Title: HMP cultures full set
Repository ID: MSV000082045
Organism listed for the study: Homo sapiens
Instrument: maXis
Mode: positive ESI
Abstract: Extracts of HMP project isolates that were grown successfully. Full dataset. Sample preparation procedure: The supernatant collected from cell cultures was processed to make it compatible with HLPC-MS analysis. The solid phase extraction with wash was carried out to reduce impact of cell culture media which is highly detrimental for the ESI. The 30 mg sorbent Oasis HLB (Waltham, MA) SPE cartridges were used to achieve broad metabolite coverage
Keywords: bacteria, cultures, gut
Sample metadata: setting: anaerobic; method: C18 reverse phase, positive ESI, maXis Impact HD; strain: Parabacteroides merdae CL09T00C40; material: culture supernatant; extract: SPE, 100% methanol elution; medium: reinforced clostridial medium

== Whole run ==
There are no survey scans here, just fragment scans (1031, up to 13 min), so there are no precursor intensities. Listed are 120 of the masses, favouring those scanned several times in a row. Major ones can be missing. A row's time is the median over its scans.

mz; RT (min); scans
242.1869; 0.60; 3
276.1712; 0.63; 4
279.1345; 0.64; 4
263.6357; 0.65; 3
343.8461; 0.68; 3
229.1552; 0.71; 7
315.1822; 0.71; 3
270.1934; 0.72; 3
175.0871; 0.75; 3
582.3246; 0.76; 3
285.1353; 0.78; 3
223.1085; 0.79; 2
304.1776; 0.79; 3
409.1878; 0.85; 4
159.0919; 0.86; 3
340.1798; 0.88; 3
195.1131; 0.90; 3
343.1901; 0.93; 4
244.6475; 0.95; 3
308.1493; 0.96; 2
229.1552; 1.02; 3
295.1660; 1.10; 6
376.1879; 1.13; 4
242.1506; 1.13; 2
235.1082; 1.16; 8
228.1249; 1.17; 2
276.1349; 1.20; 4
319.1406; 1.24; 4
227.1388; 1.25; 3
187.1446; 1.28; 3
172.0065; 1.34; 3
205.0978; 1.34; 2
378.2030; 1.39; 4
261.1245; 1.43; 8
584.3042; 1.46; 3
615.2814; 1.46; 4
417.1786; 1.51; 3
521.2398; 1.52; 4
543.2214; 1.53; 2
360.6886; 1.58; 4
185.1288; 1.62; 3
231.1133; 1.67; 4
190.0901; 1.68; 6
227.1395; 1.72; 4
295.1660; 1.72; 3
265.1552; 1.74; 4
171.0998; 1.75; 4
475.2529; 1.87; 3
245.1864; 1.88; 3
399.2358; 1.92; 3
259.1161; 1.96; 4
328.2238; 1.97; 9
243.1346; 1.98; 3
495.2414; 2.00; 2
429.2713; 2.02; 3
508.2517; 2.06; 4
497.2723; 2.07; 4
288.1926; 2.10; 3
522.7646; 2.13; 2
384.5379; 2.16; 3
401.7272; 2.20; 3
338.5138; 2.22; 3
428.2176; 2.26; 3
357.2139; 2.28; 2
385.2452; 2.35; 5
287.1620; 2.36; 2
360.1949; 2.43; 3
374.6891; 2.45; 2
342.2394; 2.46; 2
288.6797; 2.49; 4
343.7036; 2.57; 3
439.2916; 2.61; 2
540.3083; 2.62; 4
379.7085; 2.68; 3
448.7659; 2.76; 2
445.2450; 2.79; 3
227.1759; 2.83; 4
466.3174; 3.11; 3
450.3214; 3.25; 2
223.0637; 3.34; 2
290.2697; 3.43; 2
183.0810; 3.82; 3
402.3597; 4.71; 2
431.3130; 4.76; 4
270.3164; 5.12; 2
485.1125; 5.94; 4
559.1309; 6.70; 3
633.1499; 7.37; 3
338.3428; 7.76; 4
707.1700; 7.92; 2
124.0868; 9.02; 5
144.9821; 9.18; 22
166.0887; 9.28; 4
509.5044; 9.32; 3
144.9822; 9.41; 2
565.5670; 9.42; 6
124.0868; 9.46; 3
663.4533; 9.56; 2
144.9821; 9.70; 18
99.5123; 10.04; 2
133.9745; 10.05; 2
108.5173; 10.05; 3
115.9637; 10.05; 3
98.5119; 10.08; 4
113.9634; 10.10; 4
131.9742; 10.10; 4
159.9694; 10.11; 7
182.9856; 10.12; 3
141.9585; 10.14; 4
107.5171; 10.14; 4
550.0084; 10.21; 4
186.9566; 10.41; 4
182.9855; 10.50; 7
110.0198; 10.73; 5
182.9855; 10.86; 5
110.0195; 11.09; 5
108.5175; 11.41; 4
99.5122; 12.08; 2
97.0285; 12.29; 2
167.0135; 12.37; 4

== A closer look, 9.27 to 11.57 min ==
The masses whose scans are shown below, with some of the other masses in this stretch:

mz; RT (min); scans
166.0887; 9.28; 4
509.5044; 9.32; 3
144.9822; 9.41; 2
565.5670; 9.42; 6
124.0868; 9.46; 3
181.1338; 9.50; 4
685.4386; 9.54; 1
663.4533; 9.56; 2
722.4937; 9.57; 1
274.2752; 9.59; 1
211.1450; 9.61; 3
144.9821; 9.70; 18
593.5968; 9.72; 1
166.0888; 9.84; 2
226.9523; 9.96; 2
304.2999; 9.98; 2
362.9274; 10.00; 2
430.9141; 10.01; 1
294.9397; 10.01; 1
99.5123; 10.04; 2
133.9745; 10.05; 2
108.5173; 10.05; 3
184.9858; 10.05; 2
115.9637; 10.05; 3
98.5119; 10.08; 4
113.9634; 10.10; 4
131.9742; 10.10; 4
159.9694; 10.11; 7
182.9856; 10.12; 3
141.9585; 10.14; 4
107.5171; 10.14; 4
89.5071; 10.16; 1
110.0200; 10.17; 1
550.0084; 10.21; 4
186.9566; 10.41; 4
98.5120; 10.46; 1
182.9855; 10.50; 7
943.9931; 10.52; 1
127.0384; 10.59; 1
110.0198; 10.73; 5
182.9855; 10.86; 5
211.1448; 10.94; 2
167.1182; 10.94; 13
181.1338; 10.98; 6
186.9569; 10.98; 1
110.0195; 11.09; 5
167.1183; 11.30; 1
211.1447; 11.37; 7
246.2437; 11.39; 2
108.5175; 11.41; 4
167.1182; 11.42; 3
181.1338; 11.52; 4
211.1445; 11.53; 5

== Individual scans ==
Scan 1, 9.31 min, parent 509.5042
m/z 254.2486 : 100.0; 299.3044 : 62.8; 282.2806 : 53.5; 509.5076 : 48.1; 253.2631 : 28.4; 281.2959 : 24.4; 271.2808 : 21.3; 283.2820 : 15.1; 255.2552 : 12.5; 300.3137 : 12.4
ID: Likely formula C32H64N2O2 ([M+H]+, ion C32H65N2O2+). Estimated probability 0.92. Likely class: Fatty Acyls.
Chance of each structure for C32H64N2O2 [M+H]+:
0.50 N-[2-(tetradecanoylamino)ethyl]hexadecanamide, CCCCCCCCCCCCCCCC(=O)NCCNC(=O)CCCCCCCCCCCCC
0.50 none of these
Peaks:
509.5076 C32H65N2O2+ precursor
299.3044 C18H39N2O+
282.2806 C18H36NO+
281.2959 C18H37N2+
254.2486 C16H32NO+
253.2631 C16H33N2+

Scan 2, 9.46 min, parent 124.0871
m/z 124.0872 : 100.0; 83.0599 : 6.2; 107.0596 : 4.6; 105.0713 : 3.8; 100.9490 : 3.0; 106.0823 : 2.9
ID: Composition C6H10N3+; not identified further. Estimated probability 1.00.
Peaks:
124.0872 C6H10N3+ precursor
107.0596 C6H7N2+ (NH3 lost)
83.0599 C4H7N2+ (C2H3N lost)

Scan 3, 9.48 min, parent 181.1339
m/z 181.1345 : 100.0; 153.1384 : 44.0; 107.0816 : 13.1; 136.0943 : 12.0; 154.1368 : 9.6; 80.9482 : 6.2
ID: Likely formula C10H16N2O ([M+H]+, ion C10H17N2O+). Estimated probability 0.91.
Chance of each structure for C10H16N2O [M+H]+:
0.07 2-(3-ethylcyclopentyl)-1,4-dihydroimidazol-5-one, CCC1CCC(C2=NCC(=O)N2)C1
0.03 2-(3,4-dihydro-2H-pyrrol-4-yl)piperidine-1-carbaldehyde, O=CN1CCCCC1C1C=NCC1
0.90 none of these
Peaks:
181.1345 C10H17N2O+ precursor
153.1384 C9H17N2+ (CO lost)

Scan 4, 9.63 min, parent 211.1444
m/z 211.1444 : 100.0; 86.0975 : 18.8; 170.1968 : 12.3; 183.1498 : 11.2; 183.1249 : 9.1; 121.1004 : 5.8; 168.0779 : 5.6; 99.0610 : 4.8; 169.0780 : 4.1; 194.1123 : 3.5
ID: Likely formula C11H18N2O2 ([M+H]+, ion C11H19N2O2+). Estimated probability 0.95. Likely class: Carboxylic acids and derivatives.
Chance of each structure for C11H18N2O2 [M+H]+:
0.25 Cyclo(proline-leucine), CC(C)CC1NC(=O)C2CCCN2C1=O
0.75 none of these
Peaks:
211.1444 C11H19N2O2+ precursor
183.1498 C10H19N2O+ (CO lost)
121.1004 C9H13+ (C2H6N2O2 lost)
86.0975 C5H12N+

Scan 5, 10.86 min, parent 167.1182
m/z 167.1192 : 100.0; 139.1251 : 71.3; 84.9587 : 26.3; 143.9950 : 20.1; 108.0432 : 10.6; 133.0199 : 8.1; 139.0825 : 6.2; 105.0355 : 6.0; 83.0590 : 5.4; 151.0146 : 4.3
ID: Best ion formula, uncertain: C9H15N2O+.

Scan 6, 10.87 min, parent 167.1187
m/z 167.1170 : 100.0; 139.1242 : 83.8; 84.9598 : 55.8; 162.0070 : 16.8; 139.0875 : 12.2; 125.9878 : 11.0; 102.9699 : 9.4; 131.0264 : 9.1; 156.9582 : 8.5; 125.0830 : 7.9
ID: Best ion formula, uncertain: C9H15N2O+. This scan alone may not settle the call.

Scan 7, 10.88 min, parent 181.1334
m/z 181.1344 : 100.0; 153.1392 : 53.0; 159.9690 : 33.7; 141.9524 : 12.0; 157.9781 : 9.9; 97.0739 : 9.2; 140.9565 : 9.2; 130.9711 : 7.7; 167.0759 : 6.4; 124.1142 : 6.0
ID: Likely formula C10H16N2O ([M+H]+, ion C10H17N2O+).

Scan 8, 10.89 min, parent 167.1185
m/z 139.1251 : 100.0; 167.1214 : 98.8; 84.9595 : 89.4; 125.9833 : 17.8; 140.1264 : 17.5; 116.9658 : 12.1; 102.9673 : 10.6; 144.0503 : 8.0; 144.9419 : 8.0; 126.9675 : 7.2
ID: No confident match or formula.

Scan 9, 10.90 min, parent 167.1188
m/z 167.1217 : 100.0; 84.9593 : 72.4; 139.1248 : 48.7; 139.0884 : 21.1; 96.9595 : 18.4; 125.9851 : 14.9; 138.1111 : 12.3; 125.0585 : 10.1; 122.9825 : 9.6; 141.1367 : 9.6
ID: Losses from the precursor: CO to 139.1248, C2H4 to 139.0884.

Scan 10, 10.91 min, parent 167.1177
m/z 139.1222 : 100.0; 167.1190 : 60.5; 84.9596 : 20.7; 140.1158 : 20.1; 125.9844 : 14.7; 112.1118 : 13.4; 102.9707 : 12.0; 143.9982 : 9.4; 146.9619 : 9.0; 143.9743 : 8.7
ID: Likely formula C9H14N2O ([M+H]+, ion C9H15N2O+). Estimated probability 0.90.
Chance of each structure for C9H14N2O [M+H]+:
0.05 2,3a-dimethyl-4,5,6,7-tetrahydroindazol-3-one, CN1N=C2CCCCC2(C)C1=O
0.04 5-pentyl-1H-imidazole-2-carbaldehyde, CCCCCc1cnc(C=O)[nH]1
0.03 2-pentylimidazole-2-carbaldehyde, CCCCCC1(C=O)N=CC=N1
0.88 none of these
Peaks:
167.1190 C9H15N2O+ precursor
139.1222 C8H15N2+ (CO lost)
112.1118 C7H14N+ (C2HNO lost)

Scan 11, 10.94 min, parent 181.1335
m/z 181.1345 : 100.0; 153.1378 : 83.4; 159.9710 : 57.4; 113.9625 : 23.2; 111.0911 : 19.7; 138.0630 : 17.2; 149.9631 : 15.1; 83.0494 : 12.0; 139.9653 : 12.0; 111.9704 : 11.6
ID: Likely formula C10H16N2O ([M+H]+, ion C10H17N2O+).

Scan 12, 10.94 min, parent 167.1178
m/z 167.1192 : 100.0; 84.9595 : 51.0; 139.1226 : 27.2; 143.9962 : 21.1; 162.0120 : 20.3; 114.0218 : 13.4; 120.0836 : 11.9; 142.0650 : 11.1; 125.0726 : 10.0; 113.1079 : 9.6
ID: Best ion formula, uncertain: C9H15N2O+. This scan alone may not settle the call. Much of the strong signal is not assigned to this ion.

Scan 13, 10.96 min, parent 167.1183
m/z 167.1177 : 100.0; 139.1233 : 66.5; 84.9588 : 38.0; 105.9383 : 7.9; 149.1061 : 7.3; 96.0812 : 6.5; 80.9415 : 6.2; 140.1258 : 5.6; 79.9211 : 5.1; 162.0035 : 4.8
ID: Likely formula C9H14N2O ([M+H]+, ion C9H15N2O+). This scan alone may not settle the call. Estimated probability 0.84.
Chance of each structure for C9H14N2O [M+H]+:
0.04 2,3a-dimethyl-4,5,6,7-tetrahydroindazol-3-one, CN1N=C2CCCCC2(C)C1=O
0.03 5-pentyl-1H-imidazole-2-carbaldehyde, CCCCCc1cnc(C=O)[nH]1
0.03 2-pentylimidazole-2-carbaldehyde, CCCCCC1(C=O)N=CC=N1
0.90 none of these
Peaks:
167.1177 C9H15N2O+ precursor
149.1061 C9H13N2+ (H2O lost)
139.1233 C8H15N2+ (CO lost)
96.0812 C6H10N+ (C3H5NO lost)

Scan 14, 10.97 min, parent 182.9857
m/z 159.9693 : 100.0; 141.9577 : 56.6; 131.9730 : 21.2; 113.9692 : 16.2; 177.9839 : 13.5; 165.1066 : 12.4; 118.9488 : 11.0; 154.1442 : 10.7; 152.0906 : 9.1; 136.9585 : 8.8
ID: Reads as inorganic or metal-containing ion. This scan alone may not settle the call. Estimated probability 0.77.

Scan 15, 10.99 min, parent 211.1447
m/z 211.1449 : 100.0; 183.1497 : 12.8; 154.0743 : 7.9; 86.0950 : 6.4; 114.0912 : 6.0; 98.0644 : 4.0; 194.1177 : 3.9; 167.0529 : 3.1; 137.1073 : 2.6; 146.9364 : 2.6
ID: Tentatively Cyclo(proline-leucine), CC(C)CC1NC(=O)C2CCCN2C1=O or a related isomer (C11H18N2O2, [M+H]+). Estimated probability 0.65.
Chance of each structure for C11H18N2O2 [M+H]+:
0.43 Cyclo(proline-leucine), CC(C)CC1NC(=O)C2CCCN2C1=O
0.09 CCCCC1NC(=O)C2CCCN2C1=O
0.48 none of these
Peaks:
211.1449 C11H19N2O2+ precursor
194.1177 C11H16NO2+ (NH3 lost)
183.1497 C10H19N2O+ (CO lost)
154.0743 C7H10N2O2+•
137.1073 C8H13N2+ (C3H6O2 lost)
114.0912 C6H12NO+ (C5H7NO lost)

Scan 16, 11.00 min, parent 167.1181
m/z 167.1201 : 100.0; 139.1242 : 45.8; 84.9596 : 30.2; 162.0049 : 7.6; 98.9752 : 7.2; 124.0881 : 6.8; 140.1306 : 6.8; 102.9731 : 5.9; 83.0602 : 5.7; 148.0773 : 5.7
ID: Losses from the precursor: CO to 139.1242. Low-mass fragments fit 83.0602 C4H7N2+.

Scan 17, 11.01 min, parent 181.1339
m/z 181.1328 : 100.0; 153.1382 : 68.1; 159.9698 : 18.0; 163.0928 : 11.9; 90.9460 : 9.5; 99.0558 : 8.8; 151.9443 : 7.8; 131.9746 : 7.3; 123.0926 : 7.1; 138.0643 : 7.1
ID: Best ion formula, uncertain: C10H17N2O+. Estimated probability 0.63.
Peaks:
181.1328 C10H17N2O+ precursor
153.1382 C9H17N2+ (CO lost)
123.0926 C7H11N2+ (C3H6O lost)
99.0558 C4H7N2O+ (C6H10 lost)

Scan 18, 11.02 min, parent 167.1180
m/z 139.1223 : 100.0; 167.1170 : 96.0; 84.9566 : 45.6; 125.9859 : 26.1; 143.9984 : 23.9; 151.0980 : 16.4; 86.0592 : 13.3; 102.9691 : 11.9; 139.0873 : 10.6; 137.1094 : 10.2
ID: Likely formula C9H14N2O ([M+H]+, ion C9H15N2O+). This scan alone may not settle the call. Estimated probability 0.84.
Chance of each structure for C9H14N2O [M+H]+:
0.04 2,3a-dimethyl-4,5,6,7-tetrahydroindazol-3-one, CN1N=C2CCCCC2(C)C1=O
0.03 5-pentyl-1H-imidazole-2-carbaldehyde, CCCCCc1cnc(C=O)[nH]1
0.03 2-pentylimidazole-2-carbaldehyde, CCCCCC1(C=O)N=CC=N1
0.90 none of these
Peaks:
167.1170 C9H15N2O+ precursor
151.0980 C9H13NO+•
139.1223 C8H15N2+ (CO lost)
139.0873 C7H11N2O+ (C2H4 lost)
86.0592 C4H8NO+ (C5H7N lost)

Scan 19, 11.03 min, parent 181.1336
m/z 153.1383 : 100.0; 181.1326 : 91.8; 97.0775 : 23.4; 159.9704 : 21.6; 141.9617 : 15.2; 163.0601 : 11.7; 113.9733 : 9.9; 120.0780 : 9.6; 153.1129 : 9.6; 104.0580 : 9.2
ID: Likely formula C10H16N2O ([M+H]+, ion C10H17N2O+). Estimated probability 0.89.
Chance of each structure for C10H16N2O [M+H]+:
0.06 O=C1CN(C2CC2)CC2CCCN12
0.05 CC(C)C1N=C(C2CC2C)NC1=O
0.03 CC(C)C1N=C(C2(C)CC2)NC1=O
0.86 none of these
Peaks:
181.1326 C10H17N2O+ precursor
153.1383 C9H17N2+ (CO lost)

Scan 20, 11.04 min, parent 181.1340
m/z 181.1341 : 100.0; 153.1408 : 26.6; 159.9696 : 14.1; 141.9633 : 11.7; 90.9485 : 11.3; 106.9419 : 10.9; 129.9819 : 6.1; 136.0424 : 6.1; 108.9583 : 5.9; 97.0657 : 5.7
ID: Best ion formula, uncertain: C10H17N2O+. This scan alone may not settle the call.

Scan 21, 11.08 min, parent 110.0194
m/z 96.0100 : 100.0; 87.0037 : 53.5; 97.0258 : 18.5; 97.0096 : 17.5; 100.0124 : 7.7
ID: Reads as inorganic or metal-containing ion. This scan alone may not settle the call. Estimated probability 0.90.

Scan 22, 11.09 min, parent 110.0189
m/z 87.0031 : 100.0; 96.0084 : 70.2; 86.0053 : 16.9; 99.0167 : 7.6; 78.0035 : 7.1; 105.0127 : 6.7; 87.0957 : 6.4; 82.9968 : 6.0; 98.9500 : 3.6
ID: Reads as inorganic or metal-containing ion. This scan alone may not settle the call. Estimated probability 0.78.

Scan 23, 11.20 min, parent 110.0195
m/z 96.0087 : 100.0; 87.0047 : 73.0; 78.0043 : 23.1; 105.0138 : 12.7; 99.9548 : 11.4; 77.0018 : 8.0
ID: Reads as inorganic or metal-containing ion. This scan alone may not settle the call. Estimated probability 0.89.

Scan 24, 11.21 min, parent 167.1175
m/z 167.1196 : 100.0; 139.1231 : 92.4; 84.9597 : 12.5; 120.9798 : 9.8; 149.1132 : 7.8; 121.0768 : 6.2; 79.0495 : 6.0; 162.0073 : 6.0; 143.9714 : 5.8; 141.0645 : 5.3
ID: Losses from the precursor: CO to 139.1231. Low-mass fragments fit 139.1231 C8H15N2+. Ranked ion formulas (unconfirmed): C9H15N2O+, score 0.08.

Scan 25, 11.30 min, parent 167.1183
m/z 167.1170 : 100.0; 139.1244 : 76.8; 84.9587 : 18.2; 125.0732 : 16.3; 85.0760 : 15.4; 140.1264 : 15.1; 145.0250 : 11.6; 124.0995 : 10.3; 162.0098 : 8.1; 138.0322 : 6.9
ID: Best ion formula, uncertain: C9H15N2O+.

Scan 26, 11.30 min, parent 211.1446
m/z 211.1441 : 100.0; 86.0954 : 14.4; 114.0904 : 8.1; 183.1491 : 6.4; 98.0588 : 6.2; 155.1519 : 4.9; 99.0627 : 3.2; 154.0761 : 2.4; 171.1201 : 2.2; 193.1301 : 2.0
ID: Tentatively Cyclo(proline-leucine), CC(C)CC1NC(=O)C2CCCN2C1=O or a related isomer (C11H18N2O2, [M+H]+). Estimated probability 0.55.
Chance of each structure for C11H18N2O2 [M+H]+:
0.34 Cyclo(proline-leucine), CC(C)CC1NC(=O)C2CCCN2C1=O
0.05 CCCCC1NC(=O)C2CCCN2C1=O
0.61 none of these
Peaks:
211.1441 C11H19N2O2+ precursor
183.1491 C10H19N2O+ (CO lost)
114.0904 C6H12NO+ (C5H7NO lost)
98.0588 C5H8NO+
86.0954 C5H12N+

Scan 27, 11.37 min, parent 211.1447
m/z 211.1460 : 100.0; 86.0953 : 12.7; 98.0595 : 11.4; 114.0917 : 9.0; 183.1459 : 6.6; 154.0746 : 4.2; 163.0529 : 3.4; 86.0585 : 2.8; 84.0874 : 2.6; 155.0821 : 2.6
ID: Losses from the precursor: C4H8 to 155.0821. Low-mass fragments fit 86.0953 C5H12N+. Ranked ion formulas (unconfirmed): C11H19N2O2+, score 0.31.

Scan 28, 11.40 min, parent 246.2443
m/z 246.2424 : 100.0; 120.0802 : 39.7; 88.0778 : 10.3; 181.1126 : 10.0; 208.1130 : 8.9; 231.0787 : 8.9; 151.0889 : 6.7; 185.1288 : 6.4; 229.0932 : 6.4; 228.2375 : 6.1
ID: Composition C14H32NO2+; not identified further. This scan alone may not settle the call.

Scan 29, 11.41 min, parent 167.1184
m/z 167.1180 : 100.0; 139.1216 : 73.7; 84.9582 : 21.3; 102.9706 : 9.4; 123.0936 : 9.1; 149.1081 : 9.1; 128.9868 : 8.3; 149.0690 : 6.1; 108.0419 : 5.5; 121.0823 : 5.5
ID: Best ion formula, uncertain: C9H15N2O+. Estimated probability 0.62.
Peaks:
167.1180 C9H15N2O+ precursor
149.1081 C9H13N2+ (H2O lost)
139.1216 C8H15N2+ (CO lost)

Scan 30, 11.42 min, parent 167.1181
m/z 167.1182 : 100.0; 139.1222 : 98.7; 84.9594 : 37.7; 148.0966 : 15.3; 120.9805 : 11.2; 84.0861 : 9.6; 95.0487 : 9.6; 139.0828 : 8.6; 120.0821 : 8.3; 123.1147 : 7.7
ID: Best ion formula, uncertain: C9H15N2O+. Estimated probability 0.64.
Chance of each structure for C9H14N2O [M+H]+:
0.17 spiro[1-azabicyclo[2.2.1]heptane-7,3'-pyrrolidine]-2'-one, O=C1NCCC12C1CCN2CC1
0.83 none of these
Peaks:
167.1182 C9H15N2O+ precursor
139.1222 C8H15N2+ (CO lost)
95.0487 C6H7O+ (C3H8N2 lost)

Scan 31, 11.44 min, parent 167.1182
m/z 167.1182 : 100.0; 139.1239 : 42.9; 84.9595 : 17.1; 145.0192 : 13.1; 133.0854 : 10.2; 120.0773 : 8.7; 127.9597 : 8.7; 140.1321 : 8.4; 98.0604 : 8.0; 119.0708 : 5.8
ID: Likely formula C9H14N2O ([M+H]+, ion C9H15N2O+).

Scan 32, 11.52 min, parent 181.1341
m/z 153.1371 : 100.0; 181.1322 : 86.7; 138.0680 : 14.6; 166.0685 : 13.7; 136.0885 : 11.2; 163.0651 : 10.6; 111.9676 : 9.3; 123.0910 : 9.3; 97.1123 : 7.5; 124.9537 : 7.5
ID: Composition C10H17N2O+; not identified further. This scan alone may not settle the call.

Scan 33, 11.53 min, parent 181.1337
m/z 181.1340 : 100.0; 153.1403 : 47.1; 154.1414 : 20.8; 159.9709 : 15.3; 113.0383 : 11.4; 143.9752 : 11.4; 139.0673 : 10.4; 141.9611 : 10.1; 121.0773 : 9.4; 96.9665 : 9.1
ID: Best ion formula, uncertain: C10H17N2O+. This scan alone may not settle the call.

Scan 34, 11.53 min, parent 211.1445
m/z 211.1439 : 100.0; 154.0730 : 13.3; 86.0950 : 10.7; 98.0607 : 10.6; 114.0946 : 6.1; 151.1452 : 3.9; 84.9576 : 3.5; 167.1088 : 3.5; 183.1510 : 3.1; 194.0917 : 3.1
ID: Tentatively Cyclo(proline-leucine), CC(C)CC1NC(=O)C2CCCN2C1=O or a related isomer (C11H18N2O2, [M+H]+).

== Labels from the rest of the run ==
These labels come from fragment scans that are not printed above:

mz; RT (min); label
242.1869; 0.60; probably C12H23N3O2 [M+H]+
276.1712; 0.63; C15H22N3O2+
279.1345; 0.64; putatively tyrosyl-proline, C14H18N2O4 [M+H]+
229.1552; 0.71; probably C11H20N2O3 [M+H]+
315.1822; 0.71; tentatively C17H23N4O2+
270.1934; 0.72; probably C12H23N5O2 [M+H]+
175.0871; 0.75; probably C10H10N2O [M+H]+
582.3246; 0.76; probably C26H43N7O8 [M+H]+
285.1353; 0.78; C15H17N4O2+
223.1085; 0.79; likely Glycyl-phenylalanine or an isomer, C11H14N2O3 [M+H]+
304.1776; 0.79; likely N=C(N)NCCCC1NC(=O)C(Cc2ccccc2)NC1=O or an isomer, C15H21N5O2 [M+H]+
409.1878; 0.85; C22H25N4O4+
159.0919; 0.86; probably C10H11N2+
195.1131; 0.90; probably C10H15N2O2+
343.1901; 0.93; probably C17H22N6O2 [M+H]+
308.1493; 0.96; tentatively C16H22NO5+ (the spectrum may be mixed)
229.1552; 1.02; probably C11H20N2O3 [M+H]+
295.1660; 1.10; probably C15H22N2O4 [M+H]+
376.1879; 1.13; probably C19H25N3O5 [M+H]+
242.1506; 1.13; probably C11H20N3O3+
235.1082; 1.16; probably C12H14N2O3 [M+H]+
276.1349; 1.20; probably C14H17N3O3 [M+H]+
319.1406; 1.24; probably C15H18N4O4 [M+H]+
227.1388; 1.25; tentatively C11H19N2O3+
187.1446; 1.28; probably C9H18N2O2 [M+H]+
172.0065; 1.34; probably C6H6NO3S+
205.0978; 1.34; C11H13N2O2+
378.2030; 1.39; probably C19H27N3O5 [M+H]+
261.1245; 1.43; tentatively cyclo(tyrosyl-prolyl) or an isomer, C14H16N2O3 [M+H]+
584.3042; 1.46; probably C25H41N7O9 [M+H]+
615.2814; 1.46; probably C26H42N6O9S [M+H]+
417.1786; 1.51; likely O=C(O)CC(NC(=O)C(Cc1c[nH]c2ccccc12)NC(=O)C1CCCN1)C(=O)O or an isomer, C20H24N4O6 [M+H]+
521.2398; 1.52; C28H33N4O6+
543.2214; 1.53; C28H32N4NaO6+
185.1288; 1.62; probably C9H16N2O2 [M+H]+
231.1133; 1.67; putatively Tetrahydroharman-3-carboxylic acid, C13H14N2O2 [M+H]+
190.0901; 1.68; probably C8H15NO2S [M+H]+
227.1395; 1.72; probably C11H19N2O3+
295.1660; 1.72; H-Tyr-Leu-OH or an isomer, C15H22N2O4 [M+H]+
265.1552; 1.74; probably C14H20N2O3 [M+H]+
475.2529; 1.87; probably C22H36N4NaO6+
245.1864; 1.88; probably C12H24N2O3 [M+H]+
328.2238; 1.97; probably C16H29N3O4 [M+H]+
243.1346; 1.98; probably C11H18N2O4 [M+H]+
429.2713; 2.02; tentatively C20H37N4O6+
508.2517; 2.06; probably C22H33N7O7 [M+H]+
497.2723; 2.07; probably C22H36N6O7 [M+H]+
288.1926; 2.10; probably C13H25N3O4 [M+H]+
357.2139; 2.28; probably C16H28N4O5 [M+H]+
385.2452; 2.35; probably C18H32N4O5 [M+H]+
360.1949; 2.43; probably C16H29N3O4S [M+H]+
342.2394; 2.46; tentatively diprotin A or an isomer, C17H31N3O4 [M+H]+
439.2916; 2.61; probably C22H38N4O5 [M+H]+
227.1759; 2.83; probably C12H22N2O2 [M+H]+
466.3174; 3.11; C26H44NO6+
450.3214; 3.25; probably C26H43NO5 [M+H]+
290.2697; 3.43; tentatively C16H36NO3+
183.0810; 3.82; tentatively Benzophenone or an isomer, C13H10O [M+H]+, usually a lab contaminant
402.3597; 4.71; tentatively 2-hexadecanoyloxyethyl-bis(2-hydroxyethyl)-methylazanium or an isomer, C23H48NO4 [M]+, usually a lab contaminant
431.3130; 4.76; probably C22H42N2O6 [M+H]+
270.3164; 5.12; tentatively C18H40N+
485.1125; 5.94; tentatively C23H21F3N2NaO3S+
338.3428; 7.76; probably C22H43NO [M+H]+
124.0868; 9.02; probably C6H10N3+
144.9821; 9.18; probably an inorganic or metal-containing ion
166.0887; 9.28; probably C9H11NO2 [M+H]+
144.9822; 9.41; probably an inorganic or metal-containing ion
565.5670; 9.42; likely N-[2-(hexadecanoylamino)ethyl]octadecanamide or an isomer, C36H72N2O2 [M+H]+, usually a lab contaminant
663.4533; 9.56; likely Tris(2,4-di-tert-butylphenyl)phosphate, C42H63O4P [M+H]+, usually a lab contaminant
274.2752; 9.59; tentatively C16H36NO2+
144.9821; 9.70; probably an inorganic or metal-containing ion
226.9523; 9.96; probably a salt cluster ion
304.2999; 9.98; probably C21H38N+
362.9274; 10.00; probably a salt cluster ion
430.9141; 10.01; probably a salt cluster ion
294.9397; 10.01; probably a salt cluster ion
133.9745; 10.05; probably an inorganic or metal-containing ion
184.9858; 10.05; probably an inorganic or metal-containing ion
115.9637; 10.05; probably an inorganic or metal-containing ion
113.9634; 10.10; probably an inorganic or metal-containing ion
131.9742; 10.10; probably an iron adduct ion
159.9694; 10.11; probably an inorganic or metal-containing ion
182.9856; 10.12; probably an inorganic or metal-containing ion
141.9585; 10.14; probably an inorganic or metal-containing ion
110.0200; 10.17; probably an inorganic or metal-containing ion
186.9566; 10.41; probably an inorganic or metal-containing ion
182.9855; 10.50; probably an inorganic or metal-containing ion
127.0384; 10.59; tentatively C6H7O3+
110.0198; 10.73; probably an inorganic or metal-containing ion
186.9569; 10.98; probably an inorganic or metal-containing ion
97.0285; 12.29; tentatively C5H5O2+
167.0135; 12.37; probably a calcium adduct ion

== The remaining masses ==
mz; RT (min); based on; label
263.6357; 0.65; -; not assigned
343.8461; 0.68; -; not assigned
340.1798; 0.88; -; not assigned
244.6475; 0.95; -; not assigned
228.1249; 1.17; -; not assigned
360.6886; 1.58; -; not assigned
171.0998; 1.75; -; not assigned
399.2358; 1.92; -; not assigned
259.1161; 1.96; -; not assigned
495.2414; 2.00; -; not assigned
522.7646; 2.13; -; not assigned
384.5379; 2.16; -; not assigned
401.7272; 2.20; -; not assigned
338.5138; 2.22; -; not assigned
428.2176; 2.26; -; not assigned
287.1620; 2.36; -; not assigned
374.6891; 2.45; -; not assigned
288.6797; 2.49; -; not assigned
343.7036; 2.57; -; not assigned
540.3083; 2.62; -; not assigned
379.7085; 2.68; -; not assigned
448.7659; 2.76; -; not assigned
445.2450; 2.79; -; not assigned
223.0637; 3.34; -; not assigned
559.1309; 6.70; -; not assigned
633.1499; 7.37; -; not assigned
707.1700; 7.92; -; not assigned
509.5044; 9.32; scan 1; probably C32H64N2O2 [M+H]+
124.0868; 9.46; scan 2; C6H10N3+
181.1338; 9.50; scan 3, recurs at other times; probably C10H16N2O [M+H]+ (perhaps background, or a peak's tail)
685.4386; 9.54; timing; probably [M+Na]+ of the molecule that gives 663.4533 (likely Tris(2,4-di-tert-butylphenyl)phosphate), usually a lab contaminant
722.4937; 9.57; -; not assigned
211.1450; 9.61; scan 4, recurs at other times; probably C11H18N2O2 [M+H]+ (perhaps background, or a peak's tail)
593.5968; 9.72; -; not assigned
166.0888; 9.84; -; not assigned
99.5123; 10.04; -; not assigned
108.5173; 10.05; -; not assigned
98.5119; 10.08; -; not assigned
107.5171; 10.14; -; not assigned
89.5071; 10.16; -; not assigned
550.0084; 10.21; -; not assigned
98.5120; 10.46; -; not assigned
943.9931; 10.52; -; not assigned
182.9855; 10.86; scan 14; probably an inorganic or metal-containing ion
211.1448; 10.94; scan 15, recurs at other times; tentatively Cyclo(proline-leucine) or an isomer, C11H18N2O2 [M+H]+ (perhaps background, or a peak's tail)
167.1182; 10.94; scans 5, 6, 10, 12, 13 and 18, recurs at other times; probably C9H14N2O [M+H]+ (perhaps background, or a peak's tail)
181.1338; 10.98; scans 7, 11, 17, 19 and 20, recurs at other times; probably C10H16N2O [M+H]+ (perhaps background, or a peak's tail)
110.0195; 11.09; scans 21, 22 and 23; probably an inorganic or metal-containing ion
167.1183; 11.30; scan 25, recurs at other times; tentatively C9H15N2O+ (perhaps background, or a peak's tail)
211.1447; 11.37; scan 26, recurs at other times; tentatively Cyclo(proline-leucine) or an isomer, C11H18N2O2 [M+H]+ (perhaps background, or a peak's tail)
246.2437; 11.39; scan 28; probably C14H32NO2+
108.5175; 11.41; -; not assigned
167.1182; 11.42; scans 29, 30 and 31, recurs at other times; probably C9H14N2O [M+H]+ (perhaps background, or a peak's tail)
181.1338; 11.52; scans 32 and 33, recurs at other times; probably C10H17N2O+ (perhaps background, or a peak's tail)
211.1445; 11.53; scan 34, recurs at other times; tentatively Cyclo(proline-leucine) or an isomer, C11H18N2O2 [M+H]+ (perhaps background, or a peak's tail)
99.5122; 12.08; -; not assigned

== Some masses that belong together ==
- At 9.56 min, 2 masses probably come from one molecule, likely Tris(2,4-di-tert-butylphenyl)phosphate (C42H63O4P), usually a lab contaminant: 663.4533 [M+H]+ and 685.4386 [M+Na]+.